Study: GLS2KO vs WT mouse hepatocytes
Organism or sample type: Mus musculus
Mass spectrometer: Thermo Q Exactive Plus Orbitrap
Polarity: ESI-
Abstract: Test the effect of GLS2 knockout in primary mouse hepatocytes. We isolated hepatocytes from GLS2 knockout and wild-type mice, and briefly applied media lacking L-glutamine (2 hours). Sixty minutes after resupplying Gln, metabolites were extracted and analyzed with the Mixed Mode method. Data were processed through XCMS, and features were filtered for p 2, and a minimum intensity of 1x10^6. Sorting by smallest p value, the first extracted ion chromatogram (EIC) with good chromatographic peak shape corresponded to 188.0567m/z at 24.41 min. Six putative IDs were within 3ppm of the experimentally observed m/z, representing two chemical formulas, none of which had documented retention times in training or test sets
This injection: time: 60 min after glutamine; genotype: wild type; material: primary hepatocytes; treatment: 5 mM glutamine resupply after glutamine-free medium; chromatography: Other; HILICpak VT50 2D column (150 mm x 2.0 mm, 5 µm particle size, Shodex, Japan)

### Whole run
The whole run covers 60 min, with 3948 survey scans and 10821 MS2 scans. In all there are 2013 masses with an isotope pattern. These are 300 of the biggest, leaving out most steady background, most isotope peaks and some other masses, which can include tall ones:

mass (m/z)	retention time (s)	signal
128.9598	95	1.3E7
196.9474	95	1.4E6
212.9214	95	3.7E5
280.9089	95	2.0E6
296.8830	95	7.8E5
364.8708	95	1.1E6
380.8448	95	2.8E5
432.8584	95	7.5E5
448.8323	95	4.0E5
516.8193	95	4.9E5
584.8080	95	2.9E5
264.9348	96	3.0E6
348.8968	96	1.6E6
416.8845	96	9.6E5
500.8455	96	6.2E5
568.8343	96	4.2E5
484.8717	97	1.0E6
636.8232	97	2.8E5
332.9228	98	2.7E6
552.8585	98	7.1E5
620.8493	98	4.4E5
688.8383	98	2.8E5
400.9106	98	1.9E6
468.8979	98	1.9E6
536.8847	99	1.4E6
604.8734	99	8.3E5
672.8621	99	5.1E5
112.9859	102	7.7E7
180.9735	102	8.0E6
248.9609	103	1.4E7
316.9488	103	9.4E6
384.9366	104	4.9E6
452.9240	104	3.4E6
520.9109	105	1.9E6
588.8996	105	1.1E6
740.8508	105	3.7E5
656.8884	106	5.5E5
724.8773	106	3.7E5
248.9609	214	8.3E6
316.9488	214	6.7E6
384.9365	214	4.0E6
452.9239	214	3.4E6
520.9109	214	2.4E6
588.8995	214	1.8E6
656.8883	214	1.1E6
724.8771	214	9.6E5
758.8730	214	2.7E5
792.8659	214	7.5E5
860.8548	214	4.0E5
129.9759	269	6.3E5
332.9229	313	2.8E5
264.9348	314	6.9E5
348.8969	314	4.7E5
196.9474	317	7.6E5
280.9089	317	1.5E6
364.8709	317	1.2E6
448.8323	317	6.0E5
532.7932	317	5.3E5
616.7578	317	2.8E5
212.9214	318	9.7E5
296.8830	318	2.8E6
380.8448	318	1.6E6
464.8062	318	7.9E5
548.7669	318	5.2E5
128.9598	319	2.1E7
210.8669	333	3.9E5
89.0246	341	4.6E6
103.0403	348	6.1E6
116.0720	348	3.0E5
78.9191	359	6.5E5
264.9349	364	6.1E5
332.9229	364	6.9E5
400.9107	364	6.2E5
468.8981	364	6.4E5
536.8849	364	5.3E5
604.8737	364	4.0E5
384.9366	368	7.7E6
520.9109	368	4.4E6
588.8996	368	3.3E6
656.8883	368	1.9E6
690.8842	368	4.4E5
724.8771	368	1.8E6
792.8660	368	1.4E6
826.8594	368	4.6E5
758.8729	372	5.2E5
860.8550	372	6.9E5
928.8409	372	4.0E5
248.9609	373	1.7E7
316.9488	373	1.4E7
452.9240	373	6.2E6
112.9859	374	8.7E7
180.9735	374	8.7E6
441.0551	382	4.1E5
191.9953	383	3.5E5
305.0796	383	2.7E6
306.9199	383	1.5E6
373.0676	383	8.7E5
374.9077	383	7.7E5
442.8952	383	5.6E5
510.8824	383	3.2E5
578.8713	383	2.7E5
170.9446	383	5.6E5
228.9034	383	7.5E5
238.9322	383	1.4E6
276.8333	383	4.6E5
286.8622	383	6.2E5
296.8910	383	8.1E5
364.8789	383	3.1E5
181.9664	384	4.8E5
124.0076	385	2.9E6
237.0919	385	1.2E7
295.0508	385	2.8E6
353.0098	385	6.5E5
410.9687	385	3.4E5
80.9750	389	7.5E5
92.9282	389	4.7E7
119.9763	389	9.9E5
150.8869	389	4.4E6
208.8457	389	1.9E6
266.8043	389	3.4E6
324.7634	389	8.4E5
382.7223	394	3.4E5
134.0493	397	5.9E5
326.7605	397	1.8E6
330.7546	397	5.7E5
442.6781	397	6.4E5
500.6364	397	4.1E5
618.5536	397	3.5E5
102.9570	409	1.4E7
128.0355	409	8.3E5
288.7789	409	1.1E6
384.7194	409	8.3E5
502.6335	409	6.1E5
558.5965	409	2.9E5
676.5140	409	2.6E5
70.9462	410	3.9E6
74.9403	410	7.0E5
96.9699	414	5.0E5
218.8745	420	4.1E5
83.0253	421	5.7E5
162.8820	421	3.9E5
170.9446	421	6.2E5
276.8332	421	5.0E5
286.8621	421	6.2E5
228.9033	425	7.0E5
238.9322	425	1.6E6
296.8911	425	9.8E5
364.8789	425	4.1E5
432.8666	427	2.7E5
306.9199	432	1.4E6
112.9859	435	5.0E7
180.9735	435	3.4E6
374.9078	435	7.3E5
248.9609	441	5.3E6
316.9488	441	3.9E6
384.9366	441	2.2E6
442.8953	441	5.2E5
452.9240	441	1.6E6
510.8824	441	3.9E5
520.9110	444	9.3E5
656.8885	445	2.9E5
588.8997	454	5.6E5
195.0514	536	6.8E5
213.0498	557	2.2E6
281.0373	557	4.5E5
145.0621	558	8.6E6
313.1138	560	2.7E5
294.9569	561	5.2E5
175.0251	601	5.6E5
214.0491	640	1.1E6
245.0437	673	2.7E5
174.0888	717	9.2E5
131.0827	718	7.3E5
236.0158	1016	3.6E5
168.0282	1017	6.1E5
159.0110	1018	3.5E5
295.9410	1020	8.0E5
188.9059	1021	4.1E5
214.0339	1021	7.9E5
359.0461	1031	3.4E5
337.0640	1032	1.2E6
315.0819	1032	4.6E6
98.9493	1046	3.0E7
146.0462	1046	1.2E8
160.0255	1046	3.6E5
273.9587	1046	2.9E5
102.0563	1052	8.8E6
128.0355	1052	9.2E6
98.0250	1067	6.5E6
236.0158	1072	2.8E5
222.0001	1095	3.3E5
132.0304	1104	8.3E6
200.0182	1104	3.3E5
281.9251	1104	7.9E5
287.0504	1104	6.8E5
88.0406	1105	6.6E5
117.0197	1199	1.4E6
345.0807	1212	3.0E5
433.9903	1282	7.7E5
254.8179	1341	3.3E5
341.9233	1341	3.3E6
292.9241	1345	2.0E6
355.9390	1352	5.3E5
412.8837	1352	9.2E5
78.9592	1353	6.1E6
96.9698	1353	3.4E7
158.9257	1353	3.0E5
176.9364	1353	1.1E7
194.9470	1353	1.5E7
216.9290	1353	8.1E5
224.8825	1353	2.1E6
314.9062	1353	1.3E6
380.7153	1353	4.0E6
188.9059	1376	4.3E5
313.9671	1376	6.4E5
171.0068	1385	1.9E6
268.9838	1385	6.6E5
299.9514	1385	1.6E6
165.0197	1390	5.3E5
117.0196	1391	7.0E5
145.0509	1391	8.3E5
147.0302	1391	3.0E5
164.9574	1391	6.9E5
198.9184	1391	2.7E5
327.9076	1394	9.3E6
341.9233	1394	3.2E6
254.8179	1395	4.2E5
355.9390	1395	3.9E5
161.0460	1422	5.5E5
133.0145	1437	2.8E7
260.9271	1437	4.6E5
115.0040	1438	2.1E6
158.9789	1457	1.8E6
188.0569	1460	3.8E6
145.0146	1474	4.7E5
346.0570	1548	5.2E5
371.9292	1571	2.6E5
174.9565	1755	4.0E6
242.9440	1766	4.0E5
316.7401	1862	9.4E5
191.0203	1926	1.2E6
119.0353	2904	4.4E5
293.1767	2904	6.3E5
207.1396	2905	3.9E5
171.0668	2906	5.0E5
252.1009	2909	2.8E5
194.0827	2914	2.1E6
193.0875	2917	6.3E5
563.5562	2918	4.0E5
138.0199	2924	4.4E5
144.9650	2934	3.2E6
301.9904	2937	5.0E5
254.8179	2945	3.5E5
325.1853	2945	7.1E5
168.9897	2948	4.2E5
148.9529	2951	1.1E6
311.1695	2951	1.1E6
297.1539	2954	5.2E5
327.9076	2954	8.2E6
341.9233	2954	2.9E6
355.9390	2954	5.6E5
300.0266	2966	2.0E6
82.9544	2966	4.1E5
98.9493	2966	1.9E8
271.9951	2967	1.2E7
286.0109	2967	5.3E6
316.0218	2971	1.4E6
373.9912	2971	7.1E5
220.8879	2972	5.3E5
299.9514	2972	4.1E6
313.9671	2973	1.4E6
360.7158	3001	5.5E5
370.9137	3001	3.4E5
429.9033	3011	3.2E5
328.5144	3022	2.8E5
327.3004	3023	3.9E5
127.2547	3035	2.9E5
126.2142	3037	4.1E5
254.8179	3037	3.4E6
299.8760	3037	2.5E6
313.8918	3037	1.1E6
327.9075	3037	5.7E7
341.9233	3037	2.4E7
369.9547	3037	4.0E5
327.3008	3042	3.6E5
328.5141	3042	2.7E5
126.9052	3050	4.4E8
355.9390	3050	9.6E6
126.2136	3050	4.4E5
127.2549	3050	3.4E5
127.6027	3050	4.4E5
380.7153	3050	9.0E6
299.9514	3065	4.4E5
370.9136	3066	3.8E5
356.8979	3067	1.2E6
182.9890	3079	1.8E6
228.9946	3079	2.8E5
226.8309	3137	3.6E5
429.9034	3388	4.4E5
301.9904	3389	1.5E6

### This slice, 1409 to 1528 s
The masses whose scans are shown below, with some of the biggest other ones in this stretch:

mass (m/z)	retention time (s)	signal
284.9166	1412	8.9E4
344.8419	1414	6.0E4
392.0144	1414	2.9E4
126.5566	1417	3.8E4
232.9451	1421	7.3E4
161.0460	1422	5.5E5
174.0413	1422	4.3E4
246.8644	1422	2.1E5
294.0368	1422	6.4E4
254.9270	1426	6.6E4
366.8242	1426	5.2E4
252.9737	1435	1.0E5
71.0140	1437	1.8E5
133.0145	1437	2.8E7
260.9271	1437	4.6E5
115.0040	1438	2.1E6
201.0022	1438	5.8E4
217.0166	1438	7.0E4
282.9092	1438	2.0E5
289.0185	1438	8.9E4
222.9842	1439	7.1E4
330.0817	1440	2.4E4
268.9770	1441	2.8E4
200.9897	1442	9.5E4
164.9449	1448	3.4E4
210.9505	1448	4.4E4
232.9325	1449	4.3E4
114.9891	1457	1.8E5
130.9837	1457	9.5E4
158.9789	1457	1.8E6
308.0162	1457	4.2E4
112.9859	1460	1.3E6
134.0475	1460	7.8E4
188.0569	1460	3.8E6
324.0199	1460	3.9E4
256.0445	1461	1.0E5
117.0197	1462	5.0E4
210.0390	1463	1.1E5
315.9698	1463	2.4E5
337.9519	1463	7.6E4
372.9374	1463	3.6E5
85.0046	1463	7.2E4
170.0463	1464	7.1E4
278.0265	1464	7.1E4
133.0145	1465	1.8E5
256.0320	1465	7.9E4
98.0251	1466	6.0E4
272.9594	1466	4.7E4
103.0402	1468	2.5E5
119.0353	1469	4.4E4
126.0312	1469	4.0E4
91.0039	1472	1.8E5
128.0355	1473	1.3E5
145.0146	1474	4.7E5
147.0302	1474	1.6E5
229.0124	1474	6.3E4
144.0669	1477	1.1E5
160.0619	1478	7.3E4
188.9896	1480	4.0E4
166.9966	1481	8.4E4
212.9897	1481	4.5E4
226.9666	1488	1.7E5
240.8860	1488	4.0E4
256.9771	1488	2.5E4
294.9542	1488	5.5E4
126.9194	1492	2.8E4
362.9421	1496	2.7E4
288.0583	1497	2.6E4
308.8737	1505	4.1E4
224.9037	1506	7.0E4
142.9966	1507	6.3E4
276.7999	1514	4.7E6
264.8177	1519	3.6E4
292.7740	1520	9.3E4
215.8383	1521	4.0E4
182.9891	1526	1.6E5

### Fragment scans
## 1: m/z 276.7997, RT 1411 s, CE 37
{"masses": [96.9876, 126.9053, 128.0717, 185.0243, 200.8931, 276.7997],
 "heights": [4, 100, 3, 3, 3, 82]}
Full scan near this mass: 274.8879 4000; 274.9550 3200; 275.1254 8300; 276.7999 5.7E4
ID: Likely inorganic or metal-containing ion.

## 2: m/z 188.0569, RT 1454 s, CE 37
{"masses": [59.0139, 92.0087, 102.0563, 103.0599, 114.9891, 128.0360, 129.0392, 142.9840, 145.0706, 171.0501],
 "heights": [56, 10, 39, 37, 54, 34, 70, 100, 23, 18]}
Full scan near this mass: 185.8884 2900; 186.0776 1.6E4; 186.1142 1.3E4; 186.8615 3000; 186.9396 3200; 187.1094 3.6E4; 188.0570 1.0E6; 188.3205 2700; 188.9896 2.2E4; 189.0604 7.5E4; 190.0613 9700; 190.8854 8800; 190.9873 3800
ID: Composition C7H10NO5-; not identified further. Much of the strong signal is not assigned to this ion.

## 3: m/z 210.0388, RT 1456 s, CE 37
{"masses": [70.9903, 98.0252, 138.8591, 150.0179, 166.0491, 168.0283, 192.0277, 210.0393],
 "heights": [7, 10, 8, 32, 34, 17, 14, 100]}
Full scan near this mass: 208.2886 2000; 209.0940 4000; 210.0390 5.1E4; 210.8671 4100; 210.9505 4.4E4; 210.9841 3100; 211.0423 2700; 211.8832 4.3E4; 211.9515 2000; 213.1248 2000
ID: Comes out with scan 2, and together they fit one molecule, C7H11NO5, as [M-H]- there and [M+Na-2H]- here. [M+Na-2H]- of C7H11NO5, probably N-acetyl-dl-glutamic acid, CC(=O)NC(CCC(=O)O)C(=O)O. This ion alone may not settle the call.
Fragment ions:
  98.0252 C4H4NO2- (C3H5NaO3 lost)
  150.0179 C5H5NNaO3- (C2H4O2 lost)
  166.0491 C6H9NNaO3- (CO2 lost)
  168.0283 C5H7NNaO4- (C2H2O lost)
  192.0277 C7H7NNaO4- (H2O lost)
  210.0393 precursor

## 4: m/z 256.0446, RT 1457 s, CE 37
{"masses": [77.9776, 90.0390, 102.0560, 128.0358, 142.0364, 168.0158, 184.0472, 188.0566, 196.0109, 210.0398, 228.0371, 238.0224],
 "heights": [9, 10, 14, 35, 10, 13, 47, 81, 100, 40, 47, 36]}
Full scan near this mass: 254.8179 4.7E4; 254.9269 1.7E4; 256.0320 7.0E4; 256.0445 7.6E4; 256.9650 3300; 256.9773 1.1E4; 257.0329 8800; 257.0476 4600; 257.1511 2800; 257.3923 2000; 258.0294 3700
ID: Appears at about the same time as scan 3, and the two masses fit one molecule, C7H11NO5, as [M+Na-2H]- there and [M-H+HCOONa]- here. The ion is then C8H11NNaO7-.
Fragment ions:
  102.0560 C4H8NO2- (C4H3NaO5 lost)
  128.0358 C5H6NO3- (C3H5NaO4 lost)
  142.0364 C2H8NO6- (C6H3NaO lost)
  168.0158 C3H6NO7- (C5H5Na lost)
  184.0472 C4H10NO7- (C4HNa lost)
  188.0566 C7H10NO5- (CHNaO2 lost)
  210.0398 C7H9NNaO5- (CH2O2 lost)

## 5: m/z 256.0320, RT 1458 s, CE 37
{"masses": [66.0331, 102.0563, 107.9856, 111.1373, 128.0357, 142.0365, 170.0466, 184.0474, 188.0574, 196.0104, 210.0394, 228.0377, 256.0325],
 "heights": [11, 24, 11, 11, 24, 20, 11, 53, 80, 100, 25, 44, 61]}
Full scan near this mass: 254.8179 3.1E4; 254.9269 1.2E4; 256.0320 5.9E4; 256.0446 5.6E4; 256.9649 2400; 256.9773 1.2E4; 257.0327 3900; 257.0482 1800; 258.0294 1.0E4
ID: Precursor loses CO to 228.0377, C2H4O2 to 196.0104. Formula candidates: C7H14NO5S2- 0.83. The first would be C7H15NO5S2 as [M-H]-. If C7H14NO5S2-: assigned ions: 228.0377 C6H14NO4S2-, 196.0104 C5H10NO3S2-, 188.0574 C7H10NO5-, 184.0474 C5H14NO2S2-, 170.0466 C7H8NO4-, 128.0357 C5H6NO3-, 102.0563 C4H8NO2-.

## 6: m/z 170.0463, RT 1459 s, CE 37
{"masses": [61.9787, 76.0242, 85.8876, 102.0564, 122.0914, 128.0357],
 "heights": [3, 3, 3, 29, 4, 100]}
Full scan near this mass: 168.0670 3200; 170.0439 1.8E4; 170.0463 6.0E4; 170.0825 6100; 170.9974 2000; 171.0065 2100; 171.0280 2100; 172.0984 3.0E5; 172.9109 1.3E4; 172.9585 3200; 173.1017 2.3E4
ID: Appears at about the same time as scan 2, and the two masses fit one molecule, C7H11NO5, as [M-H]- there and [M-H-H2O]- here. That would make the ion C7H8NO4-.
Fragment ions:
  128.0357 C5H6NO3- (C2H2O lost)

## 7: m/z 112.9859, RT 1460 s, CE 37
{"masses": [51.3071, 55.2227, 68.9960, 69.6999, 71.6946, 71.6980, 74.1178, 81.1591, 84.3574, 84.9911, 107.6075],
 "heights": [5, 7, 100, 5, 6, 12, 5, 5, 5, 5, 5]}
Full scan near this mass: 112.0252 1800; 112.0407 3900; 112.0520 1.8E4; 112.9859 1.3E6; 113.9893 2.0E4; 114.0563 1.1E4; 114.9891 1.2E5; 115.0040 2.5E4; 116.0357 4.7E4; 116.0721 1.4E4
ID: Tentatively Trifluoroacetic acid, O=C(O)C(F)(F)F or a related isomer (C2HF3O2, [M-H]-). Class: Carboxylic acids and derivatives.
Fragment ions:
  68.9960 CF3- (CO2 lost)
  84.9911 CF3O- (CO lost)
Candidates for C2HF3O2 [M-H]-, with the chance of each:
  Trifluoroacetic acid, O=C(O)C(F)(F)F 48%
  not listed 52%

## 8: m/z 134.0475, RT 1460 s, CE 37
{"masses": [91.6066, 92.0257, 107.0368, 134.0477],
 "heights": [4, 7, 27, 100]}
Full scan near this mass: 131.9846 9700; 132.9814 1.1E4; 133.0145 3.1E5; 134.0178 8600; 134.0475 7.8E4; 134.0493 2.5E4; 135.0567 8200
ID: Composition C5H4N5-; not identified further.
Fragment ions:
  92.0257 C4H2N3- (CH2N2 lost)
  107.0368 C4H3N4- (HCN lost)
  134.0477 precursor

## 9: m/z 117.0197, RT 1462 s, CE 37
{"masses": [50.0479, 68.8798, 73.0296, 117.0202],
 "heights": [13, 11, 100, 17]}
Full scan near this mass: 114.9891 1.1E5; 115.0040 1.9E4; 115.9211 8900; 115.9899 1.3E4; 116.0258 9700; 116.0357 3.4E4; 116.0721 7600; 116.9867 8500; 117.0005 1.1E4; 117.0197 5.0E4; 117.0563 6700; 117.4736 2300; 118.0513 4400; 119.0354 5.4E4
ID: C4H5O4-; most likely C4H6O4 as [M-H]-. No structure assigned. A better scan would help confirm this.
Fragment ions:
  73.0296 C3H5O2- (CO2 lost)
  117.0202 precursor
Candidates for C4H6O4 [M-H]-, with the chance of each:
  Succinic acid, O=C(O)CCC(=O)O 32%
  not listed 68%

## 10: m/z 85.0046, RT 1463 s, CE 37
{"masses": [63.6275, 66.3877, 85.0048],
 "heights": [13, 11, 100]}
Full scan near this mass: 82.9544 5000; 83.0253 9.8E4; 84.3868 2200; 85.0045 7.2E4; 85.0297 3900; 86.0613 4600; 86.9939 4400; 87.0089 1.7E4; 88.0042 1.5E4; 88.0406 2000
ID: Composition C2HN2O2-; not identified further. A better scan would help confirm this.

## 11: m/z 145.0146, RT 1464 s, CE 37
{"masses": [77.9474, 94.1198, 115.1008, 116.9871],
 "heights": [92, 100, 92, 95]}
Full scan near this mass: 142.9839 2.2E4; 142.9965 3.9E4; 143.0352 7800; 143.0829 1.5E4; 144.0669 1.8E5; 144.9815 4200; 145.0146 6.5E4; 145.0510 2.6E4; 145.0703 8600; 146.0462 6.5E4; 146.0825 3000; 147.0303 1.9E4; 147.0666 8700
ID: Tentative composition C5H5O5-. Much of the strong signal is not assigned to this ion.

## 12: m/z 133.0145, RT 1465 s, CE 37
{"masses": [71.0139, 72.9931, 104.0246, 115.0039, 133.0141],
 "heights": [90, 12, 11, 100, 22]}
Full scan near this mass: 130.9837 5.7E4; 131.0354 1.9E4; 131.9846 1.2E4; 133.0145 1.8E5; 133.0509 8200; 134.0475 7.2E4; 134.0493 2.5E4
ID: Composition C4H5O5-; not identified further.
Fragment ions:
  71.0139 C3H3O2- (CH2O3 lost)
  72.9931 C2HO3- (C2H4O2 lost)
  115.0039 C4H3O4- (H2O lost)
  133.0141 precursor

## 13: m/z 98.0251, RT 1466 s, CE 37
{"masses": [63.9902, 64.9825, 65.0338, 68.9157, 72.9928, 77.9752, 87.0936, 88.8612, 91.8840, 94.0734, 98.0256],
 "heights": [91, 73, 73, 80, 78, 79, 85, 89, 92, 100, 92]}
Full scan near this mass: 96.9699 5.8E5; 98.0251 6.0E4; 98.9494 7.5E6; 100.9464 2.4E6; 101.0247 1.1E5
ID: Tentative composition C4H4NO2-. Much of the strong signal is not assigned to this ion.

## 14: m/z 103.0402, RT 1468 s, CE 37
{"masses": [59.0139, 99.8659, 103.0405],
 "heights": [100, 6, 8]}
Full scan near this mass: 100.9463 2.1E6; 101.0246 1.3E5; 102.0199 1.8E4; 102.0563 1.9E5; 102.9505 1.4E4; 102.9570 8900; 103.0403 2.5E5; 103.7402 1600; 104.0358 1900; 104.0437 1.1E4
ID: Composition C4H7O3-; not identified further. A better scan would help confirm this.
Fragment ions:
  59.0139 C2H3O2- (C2H4O lost)
  103.0405 precursor

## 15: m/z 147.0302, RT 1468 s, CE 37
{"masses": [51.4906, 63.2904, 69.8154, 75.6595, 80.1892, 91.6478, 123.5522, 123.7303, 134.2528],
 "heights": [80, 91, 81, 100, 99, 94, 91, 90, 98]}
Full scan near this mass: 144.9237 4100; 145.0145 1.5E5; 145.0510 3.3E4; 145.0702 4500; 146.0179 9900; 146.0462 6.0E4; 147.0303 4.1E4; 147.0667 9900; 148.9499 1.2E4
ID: Composition C5H7O5-; not identified further. A better scan would help confirm this. Much of the strong signal is not assigned to this ion.

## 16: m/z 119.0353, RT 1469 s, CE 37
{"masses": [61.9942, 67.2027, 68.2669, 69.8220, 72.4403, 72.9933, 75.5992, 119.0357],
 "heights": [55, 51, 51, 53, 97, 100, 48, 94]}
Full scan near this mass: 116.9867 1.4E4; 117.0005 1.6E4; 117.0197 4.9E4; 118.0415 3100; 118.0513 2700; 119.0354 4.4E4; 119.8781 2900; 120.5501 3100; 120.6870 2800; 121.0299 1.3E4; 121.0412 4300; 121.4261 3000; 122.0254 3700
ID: Composition C4H7O4-; not identified further. A better scan would help confirm this. Much of the strong signal is not assigned to this ion.

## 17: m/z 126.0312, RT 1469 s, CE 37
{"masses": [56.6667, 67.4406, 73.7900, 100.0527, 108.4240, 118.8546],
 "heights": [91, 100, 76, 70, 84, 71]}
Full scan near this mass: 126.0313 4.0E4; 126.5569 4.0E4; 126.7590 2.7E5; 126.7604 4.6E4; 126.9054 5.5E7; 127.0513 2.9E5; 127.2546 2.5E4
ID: Tentative composition C4H4N3O2-. This ion alone may not settle the call. Much of the strong signal is not assigned to this ion. The spectrum may be mixed.

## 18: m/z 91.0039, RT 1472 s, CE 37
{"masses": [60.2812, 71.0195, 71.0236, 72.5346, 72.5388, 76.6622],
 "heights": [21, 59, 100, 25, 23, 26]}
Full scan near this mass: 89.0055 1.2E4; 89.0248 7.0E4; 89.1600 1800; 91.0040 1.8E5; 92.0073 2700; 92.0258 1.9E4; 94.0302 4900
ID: Tentative composition C2H3O4-. Much of the strong signal is not assigned to this ion.

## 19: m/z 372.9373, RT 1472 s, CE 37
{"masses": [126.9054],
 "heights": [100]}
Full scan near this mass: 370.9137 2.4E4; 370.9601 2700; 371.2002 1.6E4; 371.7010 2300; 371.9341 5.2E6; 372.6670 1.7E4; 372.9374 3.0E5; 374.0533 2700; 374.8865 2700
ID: Likely inorganic or metal-containing ion.

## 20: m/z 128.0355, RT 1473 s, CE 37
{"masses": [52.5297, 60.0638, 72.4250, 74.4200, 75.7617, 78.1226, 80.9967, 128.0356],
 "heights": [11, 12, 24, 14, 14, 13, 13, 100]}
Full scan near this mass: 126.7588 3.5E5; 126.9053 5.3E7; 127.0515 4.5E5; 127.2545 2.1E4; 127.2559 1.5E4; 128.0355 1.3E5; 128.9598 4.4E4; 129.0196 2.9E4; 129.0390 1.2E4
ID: Composition C5H6NO3-; not identified further. This ion alone may not settle the call. Much of the strong signal is not assigned to this ion.

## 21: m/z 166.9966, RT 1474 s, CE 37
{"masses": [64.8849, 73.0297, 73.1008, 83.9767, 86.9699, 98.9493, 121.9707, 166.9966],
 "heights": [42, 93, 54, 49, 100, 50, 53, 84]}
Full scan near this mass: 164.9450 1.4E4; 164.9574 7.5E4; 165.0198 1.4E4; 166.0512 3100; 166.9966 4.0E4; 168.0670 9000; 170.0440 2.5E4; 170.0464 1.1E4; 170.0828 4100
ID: Likely inorganic or metal-containing ion.

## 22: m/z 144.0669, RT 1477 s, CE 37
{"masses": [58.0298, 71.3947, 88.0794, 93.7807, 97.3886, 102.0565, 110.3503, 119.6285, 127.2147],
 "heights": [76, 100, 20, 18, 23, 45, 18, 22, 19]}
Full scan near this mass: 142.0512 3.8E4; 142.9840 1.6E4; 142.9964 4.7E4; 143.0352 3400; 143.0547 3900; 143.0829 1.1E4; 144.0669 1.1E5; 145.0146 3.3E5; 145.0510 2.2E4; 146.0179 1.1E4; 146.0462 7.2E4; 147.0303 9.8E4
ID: Composition C6H10NO3-; not identified further. Possibly formed in the source. Much of the strong signal is not assigned to this ion.

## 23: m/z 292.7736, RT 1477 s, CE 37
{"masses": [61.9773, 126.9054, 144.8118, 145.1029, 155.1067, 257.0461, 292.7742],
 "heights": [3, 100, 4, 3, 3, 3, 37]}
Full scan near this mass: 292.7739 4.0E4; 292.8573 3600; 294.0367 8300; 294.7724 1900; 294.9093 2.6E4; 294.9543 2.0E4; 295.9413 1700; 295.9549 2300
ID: Likely inorganic or metal-containing ion.

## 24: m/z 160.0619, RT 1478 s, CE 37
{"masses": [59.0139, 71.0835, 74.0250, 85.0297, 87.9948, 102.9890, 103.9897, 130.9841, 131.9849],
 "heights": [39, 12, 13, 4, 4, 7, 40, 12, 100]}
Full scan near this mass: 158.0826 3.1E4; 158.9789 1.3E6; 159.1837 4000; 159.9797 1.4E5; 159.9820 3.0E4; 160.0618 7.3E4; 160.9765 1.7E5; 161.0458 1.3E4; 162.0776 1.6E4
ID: Not annotated. The spectrum may be mixed.

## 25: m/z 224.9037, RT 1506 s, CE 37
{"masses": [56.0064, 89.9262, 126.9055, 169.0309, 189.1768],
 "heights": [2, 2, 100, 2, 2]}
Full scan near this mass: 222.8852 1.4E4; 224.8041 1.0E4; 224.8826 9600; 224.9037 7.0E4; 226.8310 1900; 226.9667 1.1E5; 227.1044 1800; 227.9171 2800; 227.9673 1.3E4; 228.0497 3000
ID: Likely inorganic or metal-containing ion.

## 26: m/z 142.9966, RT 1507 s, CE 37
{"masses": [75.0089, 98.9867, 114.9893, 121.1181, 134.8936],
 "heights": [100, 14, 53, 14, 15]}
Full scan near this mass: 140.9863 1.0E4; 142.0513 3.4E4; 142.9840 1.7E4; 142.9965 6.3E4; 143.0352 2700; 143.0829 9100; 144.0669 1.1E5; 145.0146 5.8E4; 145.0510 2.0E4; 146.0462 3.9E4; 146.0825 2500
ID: Tentative composition C3H4NaO5-. This ion alone may not settle the call.
Fragment ions:
  75.0089 C2H3O3- (CHNaO2 lost)

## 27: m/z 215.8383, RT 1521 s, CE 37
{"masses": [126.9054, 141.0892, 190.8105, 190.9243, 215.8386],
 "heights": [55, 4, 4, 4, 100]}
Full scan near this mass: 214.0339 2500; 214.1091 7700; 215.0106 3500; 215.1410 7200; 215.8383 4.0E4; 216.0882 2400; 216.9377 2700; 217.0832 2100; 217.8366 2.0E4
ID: Likely inorganic or metal-containing ion.

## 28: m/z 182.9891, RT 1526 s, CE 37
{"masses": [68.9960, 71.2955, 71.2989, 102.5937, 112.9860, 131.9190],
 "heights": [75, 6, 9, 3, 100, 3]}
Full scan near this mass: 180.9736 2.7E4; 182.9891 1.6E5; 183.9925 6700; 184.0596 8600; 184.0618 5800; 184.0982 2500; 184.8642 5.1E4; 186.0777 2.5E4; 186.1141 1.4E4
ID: Composition C3HF6O2-; not identified further.
Fragment ions:
  68.9960 CF3- (C2HF3O2 lost)
  112.9860 C2F3O2- (CHF3 lost)

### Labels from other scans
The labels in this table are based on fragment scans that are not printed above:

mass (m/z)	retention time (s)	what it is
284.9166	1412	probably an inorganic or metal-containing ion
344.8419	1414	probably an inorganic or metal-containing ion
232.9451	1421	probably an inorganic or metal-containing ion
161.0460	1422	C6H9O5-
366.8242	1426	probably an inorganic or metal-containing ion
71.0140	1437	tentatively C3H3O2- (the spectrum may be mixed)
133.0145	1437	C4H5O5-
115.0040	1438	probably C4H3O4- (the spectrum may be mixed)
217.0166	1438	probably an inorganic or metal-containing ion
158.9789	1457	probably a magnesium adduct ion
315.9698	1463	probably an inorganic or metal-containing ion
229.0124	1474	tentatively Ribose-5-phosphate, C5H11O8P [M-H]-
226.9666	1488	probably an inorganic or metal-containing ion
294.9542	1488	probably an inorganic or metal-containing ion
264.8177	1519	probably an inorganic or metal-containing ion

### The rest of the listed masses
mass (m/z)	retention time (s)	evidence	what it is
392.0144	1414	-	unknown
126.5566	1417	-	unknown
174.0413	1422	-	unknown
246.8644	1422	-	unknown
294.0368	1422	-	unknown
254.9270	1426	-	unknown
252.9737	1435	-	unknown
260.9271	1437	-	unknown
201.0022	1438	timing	probably [M-H+HCOONa]- of the molecule that gives 133.0145 (C4H6O5)
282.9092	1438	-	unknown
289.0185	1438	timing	probably [2M+Na-2H]- of the molecule that gives 133.0145 (C4H6O5)
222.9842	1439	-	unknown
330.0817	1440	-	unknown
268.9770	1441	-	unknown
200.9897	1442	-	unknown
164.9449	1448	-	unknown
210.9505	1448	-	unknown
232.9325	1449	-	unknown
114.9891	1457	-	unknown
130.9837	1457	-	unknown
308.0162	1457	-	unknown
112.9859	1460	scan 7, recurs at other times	tentatively Trifluoroacetic acid or an isomer, C2HF3O2 [M-H]-, usually a lab contaminant (perhaps background, or a peak's tail)
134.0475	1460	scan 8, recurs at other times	C5H4N5- (perhaps background, or a peak's tail)
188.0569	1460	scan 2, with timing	probably [M-H]- of the molecule that gives 210.0390 (likely N-acetyl-dl-glutamic acid)
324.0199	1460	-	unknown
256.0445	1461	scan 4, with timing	probably [M-H+HCOONa]- of the molecule that gives 210.0390 (likely N-acetyl-dl-glutamic acid)
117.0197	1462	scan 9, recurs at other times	probably C4H6O4 [M-H]- (perhaps background, or a peak's tail)
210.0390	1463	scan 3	likely N-acetyl-dl-glutamic acid, C7H11NO5 [M+Na-2H]-
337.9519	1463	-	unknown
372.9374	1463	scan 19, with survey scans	probably an isotope peak of 371.9341
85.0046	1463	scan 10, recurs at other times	probably C2HN2O2- (perhaps background, or a peak's tail)
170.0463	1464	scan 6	tentatively C7H8NO4-
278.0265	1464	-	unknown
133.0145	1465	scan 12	C4H5O5-
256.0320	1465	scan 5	unknown
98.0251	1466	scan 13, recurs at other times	tentatively C4H4NO2- (the spectrum may be mixed) (perhaps background, or a peak's tail)
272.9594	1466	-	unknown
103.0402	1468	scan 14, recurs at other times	probably C4H7O3- (perhaps background, or a peak's tail)
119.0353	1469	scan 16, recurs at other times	probably C4H7O4- (the spectrum may be mixed) (perhaps background, or a peak's tail)
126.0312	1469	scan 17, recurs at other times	tentatively C4H4N3O2- (the spectrum may be mixed) (perhaps background, or a peak's tail)
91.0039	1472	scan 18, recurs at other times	tentatively C2H3O4- (the spectrum may be mixed) (perhaps background, or a peak's tail)
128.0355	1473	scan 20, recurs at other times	probably C5H6NO3- (the spectrum may be mixed) (perhaps background, or a peak's tail)
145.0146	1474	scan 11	tentatively C5H5O5- (the spectrum may be mixed)
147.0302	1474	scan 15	probably C5H7O5- (the spectrum may be mixed)
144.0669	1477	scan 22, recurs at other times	probably C6H10NO3- (the spectrum may be mixed) (perhaps background, or a peak's tail)
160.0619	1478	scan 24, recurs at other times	unknown (perhaps background, or a peak's tail)
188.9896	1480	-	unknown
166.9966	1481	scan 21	probably an inorganic or metal-containing ion
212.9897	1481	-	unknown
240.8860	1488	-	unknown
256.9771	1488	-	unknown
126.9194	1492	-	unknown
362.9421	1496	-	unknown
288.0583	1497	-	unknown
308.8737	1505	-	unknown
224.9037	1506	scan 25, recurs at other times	probably an inorganic or metal-containing ion (perhaps background, or a peak's tail)
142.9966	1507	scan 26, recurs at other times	tentatively C3H4NaO5- (perhaps background, or a peak's tail)
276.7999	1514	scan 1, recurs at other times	probably an inorganic or metal-containing ion (perhaps background, or a peak's tail)
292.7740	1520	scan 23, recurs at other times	probably an inorganic or metal-containing ion (perhaps background, or a peak's tail)
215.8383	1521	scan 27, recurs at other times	probably an inorganic or metal-containing ion (perhaps background, or a peak's tail)
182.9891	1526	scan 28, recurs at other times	C3HF6O2- (perhaps background, or a peak's tail)

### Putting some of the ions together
- At 1437 s, 3 masses probably come from one molecule, C4H6O5: 133.0145 [M-H]-, 201.0022 [M-H+HCOONa]- and 289.0185 [2M+Na-2H]-.
- At 1463 s, 3 masses probably come from one molecule, likely N-acetyl-dl-glutamic acid (C7H11NO5): 210.0390 [M+Na-2H]-, 188.0569 [M-H]- and 256.0445 [M-H+HCOONa]-.